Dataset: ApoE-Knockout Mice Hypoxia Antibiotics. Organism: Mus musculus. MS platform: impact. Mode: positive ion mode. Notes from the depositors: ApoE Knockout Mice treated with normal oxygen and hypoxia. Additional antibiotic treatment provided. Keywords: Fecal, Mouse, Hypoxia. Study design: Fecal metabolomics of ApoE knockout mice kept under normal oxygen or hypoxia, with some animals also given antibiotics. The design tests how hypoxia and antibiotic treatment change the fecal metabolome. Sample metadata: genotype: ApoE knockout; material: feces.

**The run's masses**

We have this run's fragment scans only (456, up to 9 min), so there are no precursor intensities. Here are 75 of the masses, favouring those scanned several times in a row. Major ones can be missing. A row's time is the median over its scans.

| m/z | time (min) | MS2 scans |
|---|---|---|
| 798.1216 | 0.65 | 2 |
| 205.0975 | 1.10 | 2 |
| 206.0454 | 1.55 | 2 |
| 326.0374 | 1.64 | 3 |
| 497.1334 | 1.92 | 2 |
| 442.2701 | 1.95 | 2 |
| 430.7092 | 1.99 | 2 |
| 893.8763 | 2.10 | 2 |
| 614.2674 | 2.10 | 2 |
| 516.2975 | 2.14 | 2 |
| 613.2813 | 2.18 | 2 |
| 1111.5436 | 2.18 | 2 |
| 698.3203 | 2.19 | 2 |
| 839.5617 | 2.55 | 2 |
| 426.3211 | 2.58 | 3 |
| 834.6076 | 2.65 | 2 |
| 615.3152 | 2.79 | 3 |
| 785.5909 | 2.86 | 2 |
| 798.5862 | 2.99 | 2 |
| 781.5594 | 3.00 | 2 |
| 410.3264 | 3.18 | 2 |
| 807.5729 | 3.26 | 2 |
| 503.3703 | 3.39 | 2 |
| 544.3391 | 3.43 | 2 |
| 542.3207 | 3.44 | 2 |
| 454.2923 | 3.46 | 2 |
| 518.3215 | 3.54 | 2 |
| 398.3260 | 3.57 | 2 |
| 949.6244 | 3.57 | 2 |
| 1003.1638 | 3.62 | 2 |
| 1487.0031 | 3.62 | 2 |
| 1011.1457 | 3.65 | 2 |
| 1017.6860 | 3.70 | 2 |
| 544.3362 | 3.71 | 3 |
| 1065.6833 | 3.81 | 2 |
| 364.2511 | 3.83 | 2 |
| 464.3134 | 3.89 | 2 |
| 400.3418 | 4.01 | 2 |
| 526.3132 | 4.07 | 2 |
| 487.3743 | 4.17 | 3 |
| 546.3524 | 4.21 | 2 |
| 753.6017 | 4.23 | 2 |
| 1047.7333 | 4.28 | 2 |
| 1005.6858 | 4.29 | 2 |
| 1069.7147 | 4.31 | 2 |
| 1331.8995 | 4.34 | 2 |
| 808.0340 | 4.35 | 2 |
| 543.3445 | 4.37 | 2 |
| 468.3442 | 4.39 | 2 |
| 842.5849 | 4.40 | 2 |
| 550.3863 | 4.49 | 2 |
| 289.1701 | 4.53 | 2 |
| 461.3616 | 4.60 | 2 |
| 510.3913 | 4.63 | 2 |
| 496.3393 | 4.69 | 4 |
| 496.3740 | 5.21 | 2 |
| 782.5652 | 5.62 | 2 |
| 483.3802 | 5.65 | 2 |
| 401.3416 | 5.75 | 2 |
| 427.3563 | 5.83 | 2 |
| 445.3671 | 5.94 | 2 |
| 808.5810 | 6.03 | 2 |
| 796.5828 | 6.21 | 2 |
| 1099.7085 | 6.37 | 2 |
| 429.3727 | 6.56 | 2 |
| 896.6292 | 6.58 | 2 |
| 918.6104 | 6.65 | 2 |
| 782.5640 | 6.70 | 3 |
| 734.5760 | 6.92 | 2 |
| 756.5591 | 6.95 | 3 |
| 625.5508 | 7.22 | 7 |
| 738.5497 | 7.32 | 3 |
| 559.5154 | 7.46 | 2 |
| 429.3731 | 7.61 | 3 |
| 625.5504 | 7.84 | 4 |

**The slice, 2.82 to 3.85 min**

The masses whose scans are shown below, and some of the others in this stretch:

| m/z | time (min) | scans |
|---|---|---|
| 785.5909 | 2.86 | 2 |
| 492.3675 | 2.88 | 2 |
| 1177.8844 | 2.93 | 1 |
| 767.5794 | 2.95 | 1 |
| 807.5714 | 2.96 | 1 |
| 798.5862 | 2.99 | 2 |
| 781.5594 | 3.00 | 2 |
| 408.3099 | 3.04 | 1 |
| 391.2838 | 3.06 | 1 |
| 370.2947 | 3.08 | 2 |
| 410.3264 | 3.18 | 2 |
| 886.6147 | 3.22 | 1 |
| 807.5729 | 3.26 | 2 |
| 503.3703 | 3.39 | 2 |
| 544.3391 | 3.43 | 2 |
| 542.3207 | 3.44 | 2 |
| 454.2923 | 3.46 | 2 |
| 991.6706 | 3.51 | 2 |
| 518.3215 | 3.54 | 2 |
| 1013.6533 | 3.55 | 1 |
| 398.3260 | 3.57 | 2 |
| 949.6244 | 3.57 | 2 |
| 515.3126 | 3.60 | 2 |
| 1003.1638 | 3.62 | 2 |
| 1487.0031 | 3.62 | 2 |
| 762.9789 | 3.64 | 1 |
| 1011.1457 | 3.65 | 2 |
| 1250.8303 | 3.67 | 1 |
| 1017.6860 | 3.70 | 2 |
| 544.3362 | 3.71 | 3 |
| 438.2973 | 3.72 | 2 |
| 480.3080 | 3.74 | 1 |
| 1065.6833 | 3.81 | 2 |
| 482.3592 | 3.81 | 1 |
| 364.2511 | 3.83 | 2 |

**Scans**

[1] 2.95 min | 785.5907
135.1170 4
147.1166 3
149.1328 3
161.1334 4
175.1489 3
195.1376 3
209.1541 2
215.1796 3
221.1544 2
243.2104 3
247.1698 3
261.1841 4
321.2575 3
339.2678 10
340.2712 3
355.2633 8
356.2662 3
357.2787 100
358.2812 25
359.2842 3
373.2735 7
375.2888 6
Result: Composition C48H81O8+; not identified further. Class: Steroids and steroid derivatives.
Fragment ions: m/z 261.1841 C17H25O2+; m/z 339.2678 C24H35O+; m/z 355.2633 C24H35O2+; m/z 357.2787 C24H37O2+; m/z 373.2735 C24H37O3+; m/z 375.2888 C24H39O3+

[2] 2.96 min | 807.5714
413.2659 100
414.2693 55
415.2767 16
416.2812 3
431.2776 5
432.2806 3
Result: Composition C48H80NaO8+; not identified further. Class: Steroids and steroid derivatives.
Possible structures for C24H40O4 [2M+Na]+ (probability): ChenoDeoxyCholic acid, CC(CCC(=O)O)C1CCC2C3C(O)CC4CC(O)CCC4(C)C3CCC12C (0.12); Hyodeoxycholic acid, CC(CCC(=O)O)C1CCC2C3CC(O)C4CC(O)CCC4(C)C3CCC12C (0.09); CC(CCC(=O)O)C1CCC2C3CCC4CC(O)CCC4(C)C3C(O)CC12C (0.07); Isodeoxycholic acid, CC(CCC(=O)O)C1CCC2C3C(O)CC4CCCCC4(C)C3CC(O)C12C (0.03); something else (0.69)
Fragment ions: m/z 413.2659 C24H38NaO4+

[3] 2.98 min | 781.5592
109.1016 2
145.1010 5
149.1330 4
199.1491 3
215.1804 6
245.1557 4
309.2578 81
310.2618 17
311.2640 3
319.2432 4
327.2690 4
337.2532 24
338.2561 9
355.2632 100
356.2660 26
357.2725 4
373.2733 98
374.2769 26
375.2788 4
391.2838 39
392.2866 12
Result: Composition C48H77O8+; not identified further. Class: Steroids and steroid derivatives.
Fragment ions: m/z 145.1010 C11H13+; m/z 215.1804 C16H23+; m/z 309.2578 C23H33+; m/z 319.2432 C24H31+; m/z 337.2532 C24H33O+; m/z 355.2632 C24H35O2+; m/z 373.2733 C24H37O3+; m/z 391.2838 C24H39O4+

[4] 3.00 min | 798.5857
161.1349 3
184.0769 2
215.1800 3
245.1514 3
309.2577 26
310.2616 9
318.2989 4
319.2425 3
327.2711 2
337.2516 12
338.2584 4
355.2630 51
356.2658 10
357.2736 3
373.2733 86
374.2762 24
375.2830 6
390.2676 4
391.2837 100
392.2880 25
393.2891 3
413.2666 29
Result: Composition C48H80NO8+; not identified further. This ion alone may not settle the call.
Fragment ions: m/z 309.2577 C23H33+; m/z 318.2989 C18H40NO3+; m/z 337.2516 C24H33O+; m/z 355.2630 C24H35O2+; m/z 373.2733 C24H37O3+; m/z 391.2837 C24H39O4+; m/z 413.2666 C26H37O4+

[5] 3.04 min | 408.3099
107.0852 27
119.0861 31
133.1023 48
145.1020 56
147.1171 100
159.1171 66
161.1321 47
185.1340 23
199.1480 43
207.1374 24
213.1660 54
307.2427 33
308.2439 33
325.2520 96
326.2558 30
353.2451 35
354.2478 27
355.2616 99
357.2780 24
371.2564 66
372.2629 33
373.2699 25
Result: Likely 12-Ketolithocholic acid, CC(CCC(=O)O)C1CCC2C3CCC4CC(O)CCC4(C)C3CC(=O)C12C or a close isomer (C24H38O4, [M+NH4]+). Class: Steroids and steroid derivatives.
Possible structures for C24H38O4 [M+NH4]+ (probability): 12-Ketolithocholic acid, CC(CCC(=O)O)C1CCC2C3CCC4CC(O)CCC4(C)C3CC(=O)C12C (0.37); 7alpha-hydroxy-3-oxo-5beta-cholan-24-oate, CC(CCC(=O)O)C1CCC2C3C(O)CC4CC(=O)CCC4(C)C3CCC12C (0.08); 7beta-Hydroxy-12-oxo-5beta-cholan-24-oic Acid, CC(CCC(=O)O)C1CCC2C3C(O)CC4CCCCC4(C)C3CC(=O)C12C (0.05); CC(CCC(=O)O)C1CCC2C3CC(=O)C4CC(O)CCC4(C)C3CCC12C (0.03); something else (0.47)
Fragment ions: m/z 107.0852 C8H11+; m/z 119.0861 C9H11+; m/z 133.1023 C10H13+; m/z 145.1020 C11H13+; m/z 147.1171 C11H15+; m/z 159.1171 C12H15+; m/z 161.1321 C12H17+; m/z 199.1480 C15H19+; m/z 207.1374 C13H19O2+; m/z 307.2427 C23H31+; m/z 325.2520 C23H33O+; m/z 355.2616 C24H35O2+

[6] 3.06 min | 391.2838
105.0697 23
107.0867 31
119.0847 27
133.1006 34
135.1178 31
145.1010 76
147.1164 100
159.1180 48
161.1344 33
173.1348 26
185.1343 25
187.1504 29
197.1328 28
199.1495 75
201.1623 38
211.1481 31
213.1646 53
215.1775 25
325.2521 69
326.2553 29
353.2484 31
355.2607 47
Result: Comes out with scan 5, and together they fit one molecule, C24H38O4, as [M+NH4]+ there and [M+H]+ here. That would make the ion C24H39O4+.
Fragment ions: m/z 105.0697 C8H9+; m/z 107.0867 C8H11+; m/z 119.0847 C9H11+; m/z 133.1006 C10H13+; m/z 135.1178 C10H15+; m/z 145.1010 C11H13+; m/z 147.1164 C11H15+; m/z 159.1180 C12H15+; m/z 197.1328 C15H17+; m/z 199.1495 C15H19+; m/z 211.1481 C16H19+; m/z 213.1646 C16H21+; m/z 325.2521 C23H33O+

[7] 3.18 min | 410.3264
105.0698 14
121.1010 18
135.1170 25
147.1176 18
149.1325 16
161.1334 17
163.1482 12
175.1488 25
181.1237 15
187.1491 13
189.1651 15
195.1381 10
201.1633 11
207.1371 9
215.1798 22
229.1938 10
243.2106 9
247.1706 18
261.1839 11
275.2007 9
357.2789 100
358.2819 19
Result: Composition C24H44NO4+; not identified further. Class: Steroids and steroid derivatives.
Fragment ions: m/z 105.0698 C8H9+; m/z 121.1010 C9H13+; m/z 135.1170 C10H15+; m/z 147.1176 C11H15+; m/z 149.1325 C11H17+; m/z 161.1334 C12H17+; m/z 163.1482 C12H19+; m/z 175.1488 C13H19+; m/z 181.1237 C11H17O2+; m/z 187.1491 C14H19+; m/z 189.1651 C14H21+; m/z 195.1381 C12H19O2+; m/z 201.1633 C15H21+; m/z 207.1371 C13H19O2+; m/z 215.1798 C16H23+; m/z 357.2789 C24H37O2+

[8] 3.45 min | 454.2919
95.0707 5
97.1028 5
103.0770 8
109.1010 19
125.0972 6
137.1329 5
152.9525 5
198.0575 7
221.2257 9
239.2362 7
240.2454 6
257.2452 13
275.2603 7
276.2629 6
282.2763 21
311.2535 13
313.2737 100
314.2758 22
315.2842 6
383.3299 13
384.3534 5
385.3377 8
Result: Lipid: LPE 16:0 (C21H44NO7P, [M+H]+).
Fragment ions: m/z 109.1010 C8H13+; m/z 125.0972 C8H13O+; m/z 137.1329 C10H17+; m/z 221.2257 C16H29+; m/z 239.2362 C16H31O+; m/z 313.2737 C19H37O3+

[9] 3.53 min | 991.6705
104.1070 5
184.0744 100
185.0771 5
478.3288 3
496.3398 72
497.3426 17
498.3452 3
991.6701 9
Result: Composition C48H101N2O14P2+; not identified further. Class: Glycerophospholipids.
Fragment ions: m/z 104.1070 C5H14NO+; m/z 184.0744 C5H15NO4P+; m/z 991.6701 C48H101N2O14P2+ precursor

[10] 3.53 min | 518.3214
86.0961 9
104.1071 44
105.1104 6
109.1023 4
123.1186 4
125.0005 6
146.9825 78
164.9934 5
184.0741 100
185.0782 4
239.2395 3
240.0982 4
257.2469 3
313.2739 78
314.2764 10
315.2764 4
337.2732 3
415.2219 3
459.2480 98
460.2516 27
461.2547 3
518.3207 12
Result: Composition C24H50NNaO7P+; not identified further. Class: Glycerophospholipids.
Fragment ions: m/z 86.0961 C5H12N+; m/z 104.1071 C5H14NO+; m/z 146.9825 C2H5NaO4P+; m/z 164.9934 C2H7NaO5P+; m/z 313.2739 C19H37O3+; m/z 459.2480 C21H41NaO7P+; m/z 518.3207 C24H50NNaO7P+ precursor

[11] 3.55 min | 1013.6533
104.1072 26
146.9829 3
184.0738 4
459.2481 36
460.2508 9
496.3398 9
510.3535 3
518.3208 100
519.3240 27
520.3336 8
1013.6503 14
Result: Composition C48H100N2NaO14P2+; not identified further. Class: Glycerophospholipids.
Fragment ions: m/z 104.1072 C5H14NO+; m/z 1013.6503 C48H100N2NaO14P2+ precursor

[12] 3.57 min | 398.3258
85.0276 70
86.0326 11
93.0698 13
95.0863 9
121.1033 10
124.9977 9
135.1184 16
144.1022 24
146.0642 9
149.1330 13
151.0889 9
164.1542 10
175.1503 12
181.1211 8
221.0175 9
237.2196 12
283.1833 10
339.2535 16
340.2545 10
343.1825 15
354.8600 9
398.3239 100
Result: [M+H]+ of CAR 16:1, C23H43NO4 (rule-based lipid annotation).
Fragment ions: m/z 85.0276 C4H5O2+; m/z 93.0698 C7H9+; m/z 95.0863 C7H11+; m/z 144.1022 C7H14NO2+; m/z 149.1330 C11H17+; m/z 181.1211 C11H17O2+; m/z 339.2535 C20H35O4+; m/z 398.3239 C23H44NO4+ precursor

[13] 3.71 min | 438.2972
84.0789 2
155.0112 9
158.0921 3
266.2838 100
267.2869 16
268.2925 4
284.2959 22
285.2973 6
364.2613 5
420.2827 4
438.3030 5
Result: Tentative: LPE O-16:1 (C21H44NO6P, [M+H]+). Double-bond position and branching are not determined. Class: ether lysophosphatidylethanolamine.
Fragment ions: m/z 155.0112 C3H8O5P+; m/z 266.2838 C18H36N+; m/z 284.2959 C18H38NO+; m/z 364.2613 C18H39NO4P+; m/z 438.3030 C21H45NO6P+ precursor

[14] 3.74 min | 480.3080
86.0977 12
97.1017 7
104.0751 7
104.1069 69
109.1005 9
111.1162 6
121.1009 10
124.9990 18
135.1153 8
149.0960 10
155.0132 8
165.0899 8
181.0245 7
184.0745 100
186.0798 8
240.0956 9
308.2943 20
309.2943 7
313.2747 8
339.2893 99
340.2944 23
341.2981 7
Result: Composition C23H47NO7P+; not identified further. Class: Glycerophospholipids.
Fragment ions: m/z 97.1017 C7H13+; m/z 104.1069 C5H14NO+; m/z 109.1005 C8H13+; m/z 111.1162 C8H15+; m/z 121.1009 C9H13+; m/z 124.9990 C2H6O4P+; m/z 149.0960 C10H13O+; m/z 308.2943 C20H38NO+; m/z 313.2747 C19H37O3+; m/z 339.2893 C21H39O3+

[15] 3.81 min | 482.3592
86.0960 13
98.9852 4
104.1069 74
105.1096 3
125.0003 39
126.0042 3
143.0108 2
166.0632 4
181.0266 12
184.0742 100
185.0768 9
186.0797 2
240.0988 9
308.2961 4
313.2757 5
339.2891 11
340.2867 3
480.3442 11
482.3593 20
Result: Level 3: C24H52NO6P | [M+H]+ | LPC O-16:0 or isomer. The spectrum gives chain length, not branching or attachment site. Compound class: ether lysophosphatidylcholine.
Fragment ions: m/z 86.0960 C5H12N+; m/z 98.9852 H4O4P+; m/z 104.1069 C5H14NO+; m/z 125.0003 C2H6O4P+; m/z 166.0632 C5H13NO3P+; m/z 184.0742 C5H15NO4P+; m/z 482.3593 C24H53NO6P+ precursor

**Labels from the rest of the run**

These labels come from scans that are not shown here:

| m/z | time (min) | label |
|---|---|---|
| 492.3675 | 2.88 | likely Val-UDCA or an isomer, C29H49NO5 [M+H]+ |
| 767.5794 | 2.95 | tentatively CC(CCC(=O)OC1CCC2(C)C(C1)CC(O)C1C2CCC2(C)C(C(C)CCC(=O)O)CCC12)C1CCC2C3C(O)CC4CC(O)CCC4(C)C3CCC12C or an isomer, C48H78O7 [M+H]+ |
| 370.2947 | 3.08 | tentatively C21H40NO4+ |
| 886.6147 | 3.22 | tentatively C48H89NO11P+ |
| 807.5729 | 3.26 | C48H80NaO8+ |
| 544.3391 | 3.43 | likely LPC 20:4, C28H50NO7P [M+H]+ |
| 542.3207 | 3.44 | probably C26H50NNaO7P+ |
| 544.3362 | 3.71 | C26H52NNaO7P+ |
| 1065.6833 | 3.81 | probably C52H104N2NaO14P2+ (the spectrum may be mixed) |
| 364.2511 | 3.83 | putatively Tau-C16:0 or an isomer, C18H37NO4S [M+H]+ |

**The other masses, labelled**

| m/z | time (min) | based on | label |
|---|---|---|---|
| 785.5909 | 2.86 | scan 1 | C48H81O8+ |
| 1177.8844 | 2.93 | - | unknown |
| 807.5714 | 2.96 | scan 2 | C48H80NaO8+ |
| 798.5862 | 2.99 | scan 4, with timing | probably [2M+NH4]+ of the molecule that gives 408.3099 (likely 12-Ketolithocholic acid or an isomer) |
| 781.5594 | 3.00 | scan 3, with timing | probably [2M+H]+ of the molecule that gives 408.3099 (likely 12-Ketolithocholic acid or an isomer) |
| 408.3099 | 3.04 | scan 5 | likely 12-Ketolithocholic acid or an isomer, C24H38O4 [M+NH4]+ |
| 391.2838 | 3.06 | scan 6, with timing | probably [M+H]+ of the molecule that gives 408.3099 (likely 12-Ketolithocholic acid or an isomer) |
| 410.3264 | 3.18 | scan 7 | C24H44NO4+ |
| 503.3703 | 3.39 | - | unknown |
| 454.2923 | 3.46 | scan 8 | LPE 16:0, C21H44NO7P [M+H]+ |
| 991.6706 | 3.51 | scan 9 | C48H101N2O14P2+ |
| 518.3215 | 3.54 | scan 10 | C24H50NNaO7P+ |
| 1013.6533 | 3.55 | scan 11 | C48H100N2NaO14P2+ |
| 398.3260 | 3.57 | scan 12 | CAR 16:1, C23H43NO4 [M+H]+ |
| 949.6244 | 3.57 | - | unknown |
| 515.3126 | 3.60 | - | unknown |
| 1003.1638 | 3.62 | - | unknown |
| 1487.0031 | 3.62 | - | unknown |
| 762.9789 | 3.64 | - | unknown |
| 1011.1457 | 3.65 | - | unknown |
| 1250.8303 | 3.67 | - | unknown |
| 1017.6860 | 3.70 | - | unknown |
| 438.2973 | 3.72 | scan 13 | tentatively LPE O-16:1 or an isomer, C21H44NO6P [M+H]+ |
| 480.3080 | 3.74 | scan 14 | C23H47NO7P+ |
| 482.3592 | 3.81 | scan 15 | tentatively LPC O-16:0 or an isomer, C24H52NO6P [M+H]+ |

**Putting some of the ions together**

- At 3.04 min, 4 masses probably come from one molecule, likely 12-Ketolithocholic acid or an isomer (C24H38O4): 408.3099 [M+NH4]+, 391.2838 [M+H]+, 781.5594 [2M+H]+ and 798.5862 [2M+NH4]+.